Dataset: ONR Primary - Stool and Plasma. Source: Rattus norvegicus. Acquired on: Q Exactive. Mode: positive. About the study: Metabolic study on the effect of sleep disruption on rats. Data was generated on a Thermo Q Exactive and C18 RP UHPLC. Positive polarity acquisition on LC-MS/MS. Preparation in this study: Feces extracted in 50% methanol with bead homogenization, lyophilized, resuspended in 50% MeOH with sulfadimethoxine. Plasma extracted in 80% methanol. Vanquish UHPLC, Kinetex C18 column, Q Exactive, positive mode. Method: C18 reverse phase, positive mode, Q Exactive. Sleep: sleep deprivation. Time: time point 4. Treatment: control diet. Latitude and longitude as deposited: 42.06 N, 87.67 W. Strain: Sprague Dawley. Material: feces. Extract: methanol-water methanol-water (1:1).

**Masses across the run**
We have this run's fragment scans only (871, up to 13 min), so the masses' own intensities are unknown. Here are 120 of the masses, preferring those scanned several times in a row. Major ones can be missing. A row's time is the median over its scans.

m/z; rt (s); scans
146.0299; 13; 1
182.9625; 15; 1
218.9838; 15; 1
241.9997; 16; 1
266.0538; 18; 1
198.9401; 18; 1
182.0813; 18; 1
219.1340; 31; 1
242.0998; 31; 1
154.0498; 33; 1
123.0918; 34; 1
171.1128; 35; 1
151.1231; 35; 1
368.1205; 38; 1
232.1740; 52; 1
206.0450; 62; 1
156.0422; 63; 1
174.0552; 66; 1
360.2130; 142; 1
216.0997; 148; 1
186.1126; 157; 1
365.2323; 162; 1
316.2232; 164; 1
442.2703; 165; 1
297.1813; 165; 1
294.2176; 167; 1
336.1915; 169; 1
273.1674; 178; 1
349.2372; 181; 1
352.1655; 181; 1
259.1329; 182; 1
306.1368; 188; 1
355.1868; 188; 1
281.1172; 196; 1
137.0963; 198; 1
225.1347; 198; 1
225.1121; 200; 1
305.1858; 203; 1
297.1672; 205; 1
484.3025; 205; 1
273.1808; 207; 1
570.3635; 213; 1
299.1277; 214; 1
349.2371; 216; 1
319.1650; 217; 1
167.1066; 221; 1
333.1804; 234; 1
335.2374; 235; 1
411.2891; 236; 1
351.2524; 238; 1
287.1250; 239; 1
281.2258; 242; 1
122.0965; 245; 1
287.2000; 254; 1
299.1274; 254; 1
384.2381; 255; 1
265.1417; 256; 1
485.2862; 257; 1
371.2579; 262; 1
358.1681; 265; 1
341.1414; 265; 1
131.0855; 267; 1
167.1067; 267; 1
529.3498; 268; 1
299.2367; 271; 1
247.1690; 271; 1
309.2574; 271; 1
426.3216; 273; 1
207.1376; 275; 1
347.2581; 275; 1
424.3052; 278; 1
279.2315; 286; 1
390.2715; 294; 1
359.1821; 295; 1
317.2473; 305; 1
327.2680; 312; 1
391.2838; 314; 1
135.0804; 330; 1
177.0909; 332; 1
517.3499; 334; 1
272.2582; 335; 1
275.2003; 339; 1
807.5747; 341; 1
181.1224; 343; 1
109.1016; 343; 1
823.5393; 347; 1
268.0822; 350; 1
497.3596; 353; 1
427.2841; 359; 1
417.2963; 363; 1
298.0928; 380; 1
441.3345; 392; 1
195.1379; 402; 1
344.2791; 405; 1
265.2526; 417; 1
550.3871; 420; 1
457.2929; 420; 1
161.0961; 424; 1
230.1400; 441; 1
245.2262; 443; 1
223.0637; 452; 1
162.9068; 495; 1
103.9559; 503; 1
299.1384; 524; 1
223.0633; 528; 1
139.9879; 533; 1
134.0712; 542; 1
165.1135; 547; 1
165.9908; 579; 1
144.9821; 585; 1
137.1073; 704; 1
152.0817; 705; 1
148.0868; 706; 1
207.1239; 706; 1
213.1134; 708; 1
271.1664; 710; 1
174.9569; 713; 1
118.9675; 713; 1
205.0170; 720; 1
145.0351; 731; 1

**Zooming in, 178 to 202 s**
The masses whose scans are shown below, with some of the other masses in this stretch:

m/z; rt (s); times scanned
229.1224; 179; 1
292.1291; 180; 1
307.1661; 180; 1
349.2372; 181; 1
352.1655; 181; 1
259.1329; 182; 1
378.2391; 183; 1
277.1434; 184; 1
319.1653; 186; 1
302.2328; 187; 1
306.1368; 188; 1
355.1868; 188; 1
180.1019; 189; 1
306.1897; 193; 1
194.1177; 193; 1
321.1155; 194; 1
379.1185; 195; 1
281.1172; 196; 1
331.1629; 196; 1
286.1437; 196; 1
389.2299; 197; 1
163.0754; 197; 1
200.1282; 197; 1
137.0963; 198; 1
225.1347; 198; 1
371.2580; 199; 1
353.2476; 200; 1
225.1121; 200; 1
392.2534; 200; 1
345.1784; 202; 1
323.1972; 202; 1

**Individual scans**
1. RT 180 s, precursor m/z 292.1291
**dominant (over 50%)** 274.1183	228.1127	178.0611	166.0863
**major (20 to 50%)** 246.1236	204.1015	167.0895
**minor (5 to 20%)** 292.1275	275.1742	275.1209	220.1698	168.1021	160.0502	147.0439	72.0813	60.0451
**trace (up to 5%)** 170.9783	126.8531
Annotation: Likely formula C14H17N3O4 ([M+H]+, ion C14H18N3O4+).
Peak assignments:
292.1275: C14H18N3O4+ (precursor)
274.1183: C14H16N3O3+
246.1236: C13H16N3O2+
228.1127: C13H14N3O+
204.1015: C12H14NO2+
178.0611: C8H8N3O2+
168.1021: C9H14NO2+
166.0863: C9H12NO2+
160.0502: C8H6N3O+
147.0439: C9H7O2+
72.0813: C4H10N+
60.0451: C2H6NO+

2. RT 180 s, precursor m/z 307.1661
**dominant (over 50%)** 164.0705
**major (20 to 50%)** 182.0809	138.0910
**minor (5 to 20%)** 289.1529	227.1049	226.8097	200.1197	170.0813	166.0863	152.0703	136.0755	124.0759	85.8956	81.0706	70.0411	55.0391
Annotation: The ion is C16H23N2O4+.
Peak assignments:
200.1197: C14H16O+•
182.0809: C9H12NO3+
170.0813: C8H12NO3+
166.0863: C9H12NO2+
164.0705: C9H10NO2+
152.0703: C8H10NO2+
138.0910: C8H12NO+
136.0755: C8H10NO+
124.0759: C7H10NO+
81.0706: C6H9+

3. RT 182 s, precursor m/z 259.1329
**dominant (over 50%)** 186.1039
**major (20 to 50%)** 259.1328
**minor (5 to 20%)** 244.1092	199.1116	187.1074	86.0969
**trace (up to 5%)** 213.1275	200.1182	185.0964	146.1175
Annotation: Formula only (level 4): ion C16H19O3+; adduct uncertain.
Peak assignments:
259.1328: C16H19O3+ (precursor)
244.1092: C15H16O3+•
199.1116: C14H15O+
186.1039: C13H14O+•

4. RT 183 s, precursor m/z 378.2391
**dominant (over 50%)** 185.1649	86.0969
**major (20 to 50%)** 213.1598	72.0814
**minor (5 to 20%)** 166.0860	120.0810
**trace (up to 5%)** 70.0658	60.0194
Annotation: Likely formula C20H31N3O4 ([M+H]+, ion C20H32N3O4+). Likely class: Polypeptides.
Peak assignments:
213.1598: C11H21N2O2+
185.1649: C10H21N2O+
166.0860: C9H12NO2+
120.0810: C8H10N+
86.0969: C5H12N+
72.0814: C4H10N+
70.0658: C4H8N+
Candidates for C20H31N3O4 [M+H]+, with the chance of each:
Ile-Val-Phe, CCC(C)C(N)C(=O)NC(C(=O)NC(Cc1ccccc1)C(=O)O)C(C)C (44%)
Leu-Val-Phe, CC(C)CC(N)C(=O)NC(C(=O)NC(Cc1ccccc1)C(=O)O)C(C)C (4%)
Val-Ile-Phe, CCC(C)C(NC(=O)C(N)C(C)C)C(=O)NC(Cc1ccccc1)C(=O)O (3%)
not listed (49%)

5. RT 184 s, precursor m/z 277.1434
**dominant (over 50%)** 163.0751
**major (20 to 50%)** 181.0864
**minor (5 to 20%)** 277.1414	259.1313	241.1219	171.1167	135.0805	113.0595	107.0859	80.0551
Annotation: The ion is C16H21O4+.
Peak assignments:
277.1414: C16H21O4+ (precursor)
241.1219: C16H17O2+
181.0864: C10H13O3+
171.1167: C13H15+
163.0751: C10H11O2+
135.0805: C9H11O+
113.0595: C6H9O2+
107.0859: C8H11+

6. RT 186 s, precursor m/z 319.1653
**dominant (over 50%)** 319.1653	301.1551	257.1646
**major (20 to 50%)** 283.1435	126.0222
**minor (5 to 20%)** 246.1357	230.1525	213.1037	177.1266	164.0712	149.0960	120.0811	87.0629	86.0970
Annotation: Tentative composition C17H23N2O4+.
Peak assignments:
319.1653: C17H23N2O4+ (precursor)
301.1551: C17H21N2O3+
283.1435: C17H19N2O2+
257.1646: C16H21N2O+
246.1357: C14H18N2O2+•
177.1266: C12H17O+
164.0712: C9H10NO2+
149.0960: C10H13O+
120.0811: C8H10N+
86.0970: C5H12N+
Candidates for C17H22N2O4 [M+H]+, with the chance of each:
CCc1c(Cc2[nH]c(C(=O)O)c(C)c2CC)[nH]c(C(=O)O)c1C (15%)
Cc1[nH]c(C(=O)O)c(C)c1CCCc1c(C)[nH]c(C(=O)O)c1C (4%)
not listed (81%)

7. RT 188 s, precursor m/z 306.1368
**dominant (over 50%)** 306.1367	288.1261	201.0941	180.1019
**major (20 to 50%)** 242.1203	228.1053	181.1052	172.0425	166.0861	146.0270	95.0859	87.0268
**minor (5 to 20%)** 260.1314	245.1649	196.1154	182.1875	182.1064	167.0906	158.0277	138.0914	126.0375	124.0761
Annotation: Likely formula C13H23NO5S ([M+H]+, ion C13H24NO5S+). Likely class: Carboxylic acids and derivatives.
Peak assignments:
306.1367: C13H24NO5S+ (precursor)
288.1261: C13H22NO4S+
260.1314: C12H22NO3S+
242.1203: C12H20NO2S+
228.1053: C11H18NO2S+
201.0941: C10H17O2S+
196.1154: C11H18NS+
180.1019: C10H14NO2+
172.0425: C7H10NO2S+
166.0861: C9H12NO2+
158.0277: C6H8NO2S+
146.0270: C5H8NO2S+
138.0914: C8H12NO+
126.0375: C6H8NS+
124.0761: C7H10NO+
95.0859: C7H11+
87.0268: C4H7S+

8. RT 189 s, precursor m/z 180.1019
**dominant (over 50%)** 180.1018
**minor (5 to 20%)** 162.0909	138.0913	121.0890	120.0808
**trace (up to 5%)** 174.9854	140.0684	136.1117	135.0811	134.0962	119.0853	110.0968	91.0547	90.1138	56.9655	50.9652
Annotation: The ion is C10H14NO2+.
Peak assignments:
180.1018: C10H14NO2+ (precursor)
162.0909: C10H12NO+
138.0913: C8H12NO+
136.1117: C9H14N+
135.0811: C9H11O+
134.0962: C9H12N+
121.0890: C8H11N+•
120.0808: C8H10N+
119.0853: C9H11+
110.0968: C7H12N+
91.0547: C7H7+

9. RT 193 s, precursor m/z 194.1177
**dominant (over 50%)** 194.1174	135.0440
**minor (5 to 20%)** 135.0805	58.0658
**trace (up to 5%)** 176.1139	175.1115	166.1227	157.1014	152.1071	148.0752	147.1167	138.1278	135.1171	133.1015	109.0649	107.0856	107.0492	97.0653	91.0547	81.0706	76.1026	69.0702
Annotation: [M]+ of C11H16NO2; best candidate, uncertain: (4-carboxyphenyl)methyl-trimethylazanium, C[N+](C)(C)Cc1ccc(C(=O)O)cc1.
Peak assignments:
194.1174: C11H16NO2+ (precursor)
166.1227: C10H16NO+
135.1171: C10H15+
135.0805: C9H11O+
135.0440: C8H7O2+
133.1015: C10H13+
109.0649: C7H9O+
107.0856: C8H11+
107.0492: C7H7O+
91.0547: C7H7+
81.0706: C6H9+
58.0658: C3H8N+
Candidates for C11H16NO2 [M]+, with the chance of each:
(4-carboxyphenyl)methyl-trimethylazanium, C[N+](C)(C)Cc1ccc(C(=O)O)cc1 (53%)
(3-carboxyphenyl)methyl-trimethylazanium, C[N+](C)(C)Cc1cccc(C(=O)O)c1 (6%)
not listed (41%)

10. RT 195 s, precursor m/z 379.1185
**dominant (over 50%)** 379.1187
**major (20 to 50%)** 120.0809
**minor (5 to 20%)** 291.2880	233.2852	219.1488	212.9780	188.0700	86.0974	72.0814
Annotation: By mass alone: 120.0809 C8H10N+, 72.0814 C4H10N+. Commonly read as 120.0809 (phenylalanine immonium), though other structures fit. Formula: undetermined. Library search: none.

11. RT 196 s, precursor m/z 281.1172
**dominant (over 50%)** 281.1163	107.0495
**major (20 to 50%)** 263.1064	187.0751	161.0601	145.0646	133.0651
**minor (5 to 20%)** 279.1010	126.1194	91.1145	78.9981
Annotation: The ion is C18H17O3+.
Peak assignments:
281.1163: C18H17O3+ (precursor)
263.1064: C18H15O2+
187.0751: C12H11O2+
161.0601: C10H9O2+
145.0646: C10H9O+
133.0651: C9H9O+
107.0495: C7H7O+

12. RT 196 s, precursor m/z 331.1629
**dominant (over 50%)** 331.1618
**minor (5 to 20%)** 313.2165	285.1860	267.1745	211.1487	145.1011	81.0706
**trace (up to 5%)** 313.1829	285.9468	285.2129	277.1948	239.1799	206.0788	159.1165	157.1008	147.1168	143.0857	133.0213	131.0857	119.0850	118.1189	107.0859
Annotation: By mass alone: 159.1165 C12H15+, 157.1008 C12H13+, 147.1168 C11H15+, 145.1011 C11H13+, 143.0857 C11H11+, 131.0857 C10H11+, 119.0850 C9H11+, 107.0859 C8H11+, 81.0706 C6H9+. Formula: undetermined. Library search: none.

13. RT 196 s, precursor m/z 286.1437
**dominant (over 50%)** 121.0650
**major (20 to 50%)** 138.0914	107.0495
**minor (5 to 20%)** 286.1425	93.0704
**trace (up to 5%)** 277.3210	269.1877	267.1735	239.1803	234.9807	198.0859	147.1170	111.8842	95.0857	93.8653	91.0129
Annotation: [M+H]+ of C17H19NO3, probably 3-(4-hydroxyphenyl)-N-[2-(4-hydroxyphenyl)ethyl]propanamide, O=C(CCc1ccc(O)cc1)NCCc1ccc(O)cc1. Likely class: Phenols.
Peak assignments:
286.1425: C17H20NO3+ (precursor)
138.0914: C8H12NO+
121.0650: C8H9O+
107.0495: C7H7O+ hydroxybenzyl
93.0704: C7H9+
Candidates for C17H19NO3 [M+H]+, with the chance of each:
3-(4-hydroxyphenyl)-N-[2-(4-hydroxyphenyl)ethyl]propanamide, O=C(CCc1ccc(O)cc1)NCCc1ccc(O)cc1 (71%)
not listed (29%)

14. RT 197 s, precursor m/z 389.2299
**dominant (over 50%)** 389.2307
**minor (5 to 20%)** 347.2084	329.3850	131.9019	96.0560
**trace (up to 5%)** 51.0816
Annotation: Tentative composition C21H34NaO5+. This scan alone may not settle the call.

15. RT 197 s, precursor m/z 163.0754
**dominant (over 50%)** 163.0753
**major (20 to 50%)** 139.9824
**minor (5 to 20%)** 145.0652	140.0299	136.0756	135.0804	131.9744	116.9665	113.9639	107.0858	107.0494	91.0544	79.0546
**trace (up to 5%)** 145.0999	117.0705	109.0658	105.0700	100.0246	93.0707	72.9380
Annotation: The ion is C10H11O2+.

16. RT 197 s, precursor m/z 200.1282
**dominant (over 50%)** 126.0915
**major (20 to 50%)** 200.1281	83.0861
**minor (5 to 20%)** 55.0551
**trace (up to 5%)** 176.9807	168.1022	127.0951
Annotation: Likely formula C10H17NO3 ([M+H]+, ion C10H18NO3+).
Peak assignments:
200.1281: C10H18NO3+ (precursor)
126.0915: C7H12NO+
83.0861: C6H11+
55.0551: C4H7+

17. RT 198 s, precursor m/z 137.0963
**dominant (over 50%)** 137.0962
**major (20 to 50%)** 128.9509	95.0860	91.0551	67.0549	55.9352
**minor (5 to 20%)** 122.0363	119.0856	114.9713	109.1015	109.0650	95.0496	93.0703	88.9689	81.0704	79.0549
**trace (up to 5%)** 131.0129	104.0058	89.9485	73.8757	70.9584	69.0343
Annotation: The ion is C9H13O+.
Peak assignments:
137.0962: C9H13O+ (precursor)
119.0856: C9H11+
109.1015: C8H13+
109.0650: C7H9O+
95.0860: C7H11+
95.0496: C6H7O+
93.0703: C7H9+
91.0551: C7H7+
81.0704: C6H9+
79.0549: C6H7+
69.0343: C4H5O+
67.0549: C5H7+

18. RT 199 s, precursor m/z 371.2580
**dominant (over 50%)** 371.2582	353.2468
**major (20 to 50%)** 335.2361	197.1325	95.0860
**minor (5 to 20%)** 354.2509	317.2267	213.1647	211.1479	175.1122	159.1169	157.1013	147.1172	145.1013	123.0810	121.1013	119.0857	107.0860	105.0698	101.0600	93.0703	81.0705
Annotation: The ion is C24H35O3+. Likely class: Steroids and steroid derivatives.
Peak assignments:
371.2582: C24H35O3+ (precursor)
353.2468: C24H33O2+
335.2361: C24H31O+
317.2267: C24H29+
213.1647: C16H21+
211.1479: C16H19+
197.1325: C15H17+
175.1122: C12H15O+
159.1169: C12H15+
157.1013: C12H13+
147.1172: C11H15+
145.1013: C11H13+
123.0810: C8H11O+
121.1013: C9H13+
119.0857: C9H11+
107.0860: C8H11+
105.0698: C8H9+
101.0600: C5H9O2+
95.0860: C7H11+
93.0703: C7H9+
81.0705: C6H9+

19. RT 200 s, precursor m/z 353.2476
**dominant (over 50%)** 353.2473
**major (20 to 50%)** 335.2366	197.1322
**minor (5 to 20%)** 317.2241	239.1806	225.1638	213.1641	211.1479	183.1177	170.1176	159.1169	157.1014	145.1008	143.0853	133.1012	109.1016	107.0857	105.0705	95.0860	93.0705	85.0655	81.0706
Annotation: The ion is C24H33O2+. Likely class: Steroids and steroid derivatives.
Peak assignments:
353.2473: C24H33O2+ (precursor)
335.2366: C24H31O+
239.1806: C18H23+
225.1638: C17H21+
213.1641: C16H21+
211.1479: C16H19+
197.1322: C15H17+
183.1177: C14H15+
159.1169: C12H15+
157.1014: C12H13+
145.1008: C11H13+
143.0853: C11H11+
133.1012: C10H13+
109.1016: C8H13+
107.0857: C8H11+
105.0705: C8H9+
95.0860: C7H11+
93.0705: C7H9+
85.0655: C5H9O+
81.0706: C6H9+

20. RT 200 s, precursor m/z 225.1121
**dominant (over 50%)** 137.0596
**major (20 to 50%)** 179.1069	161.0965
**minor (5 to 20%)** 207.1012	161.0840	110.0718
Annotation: Likely formula C12H16O4 ([M+H]+, ion C12H17O4+).
Peak assignments:
207.1012: C12H15O3+
179.1069: C11H15O2+
161.0965: C11H13O+
137.0596: C8H9O2+

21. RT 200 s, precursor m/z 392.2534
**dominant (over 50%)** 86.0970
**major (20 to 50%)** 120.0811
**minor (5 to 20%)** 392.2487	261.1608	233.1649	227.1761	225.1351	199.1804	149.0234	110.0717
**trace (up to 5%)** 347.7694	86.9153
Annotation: Tentatively Leu-Leu-Phe, CC(C)CC(N)C(=O)NC(CC(C)C)C(=O)NC(Cc1ccccc1)C(=O)O or a related isomer (C21H33N3O4, [M+H]+). Likely class: Polypeptides.
Peak assignments:
261.1608: C15H21N2O2+
233.1649: C14H21N2O+
227.1761: C12H23N2O2+
199.1804: C11H23N2O+
149.0234: C8H5O3+
120.0811: C8H10N+
110.0717: C5H8N3+
86.0970: C5H12N+
Candidates for C21H33N3O4 [M+H]+, with the chance of each:
Leu-Leu-Phe, CC(C)CC(N)C(=O)NC(CC(C)C)C(=O)NC(Cc1ccccc1)C(=O)O (21%)
Ile-Leu-Phe, CCC(C)C(N)C(=O)NC(CC(C)C)C(=O)NC(Cc1ccccc1)C(=O)O (5%)
Leu-Ile-Phe, CCC(C)C(NC(=O)C(N)CC(C)C)C(=O)NC(Cc1ccccc1)C(=O)O (5%)
Ile-Ile-Phe, CCC(C)C(N)C(=O)NC(C(=O)NC(Cc1ccccc1)C(=O)O)C(C)CC (4%)
not listed (65%)

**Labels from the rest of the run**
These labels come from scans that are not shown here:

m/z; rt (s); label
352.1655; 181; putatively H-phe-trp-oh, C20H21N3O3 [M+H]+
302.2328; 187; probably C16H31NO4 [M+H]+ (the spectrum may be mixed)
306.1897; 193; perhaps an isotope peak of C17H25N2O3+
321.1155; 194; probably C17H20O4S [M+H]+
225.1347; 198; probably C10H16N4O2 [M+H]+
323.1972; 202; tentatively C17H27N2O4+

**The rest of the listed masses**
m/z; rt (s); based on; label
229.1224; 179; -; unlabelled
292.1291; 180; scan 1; probably C14H17N3O4 [M+H]+
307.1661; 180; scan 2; C16H23N2O4+
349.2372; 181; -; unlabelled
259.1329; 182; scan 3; C16H19O3+
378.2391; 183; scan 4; probably C20H31N3O4 [M+H]+
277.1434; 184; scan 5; C16H21O4+
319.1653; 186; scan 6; tentatively C17H23N2O4+
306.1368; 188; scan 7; probably C13H23NO5S [M+H]+
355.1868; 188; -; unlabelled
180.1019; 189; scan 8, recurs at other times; C10H14NO2+ (perhaps background, or a peak's tail)
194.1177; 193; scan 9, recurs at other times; tentatively (4-carboxyphenyl)methyl-trimethylazanium, C11H16NO2 [M]+, usually a lab contaminant (perhaps background, or a peak's tail)
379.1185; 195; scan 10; unlabelled
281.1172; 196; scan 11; C18H17O3+
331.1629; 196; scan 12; unlabelled
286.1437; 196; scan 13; likely 3-(4-hydroxyphenyl)-N-[2-(4-hydroxyphenyl)ethyl]propanamide, C17H19NO3 [M+H]+
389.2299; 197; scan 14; tentatively C21H34NaO5+
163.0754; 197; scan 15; probably C10H11O2+
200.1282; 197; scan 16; probably C10H17NO3 [M+H]+
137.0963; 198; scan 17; C9H13O+
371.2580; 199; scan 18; C24H35O3+
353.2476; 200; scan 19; C24H33O2+
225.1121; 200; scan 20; probably C12H16O4 [M+H]+
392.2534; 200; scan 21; tentatively Leu-Leu-Phe or an isomer, C21H33N3O4 [M+H]+
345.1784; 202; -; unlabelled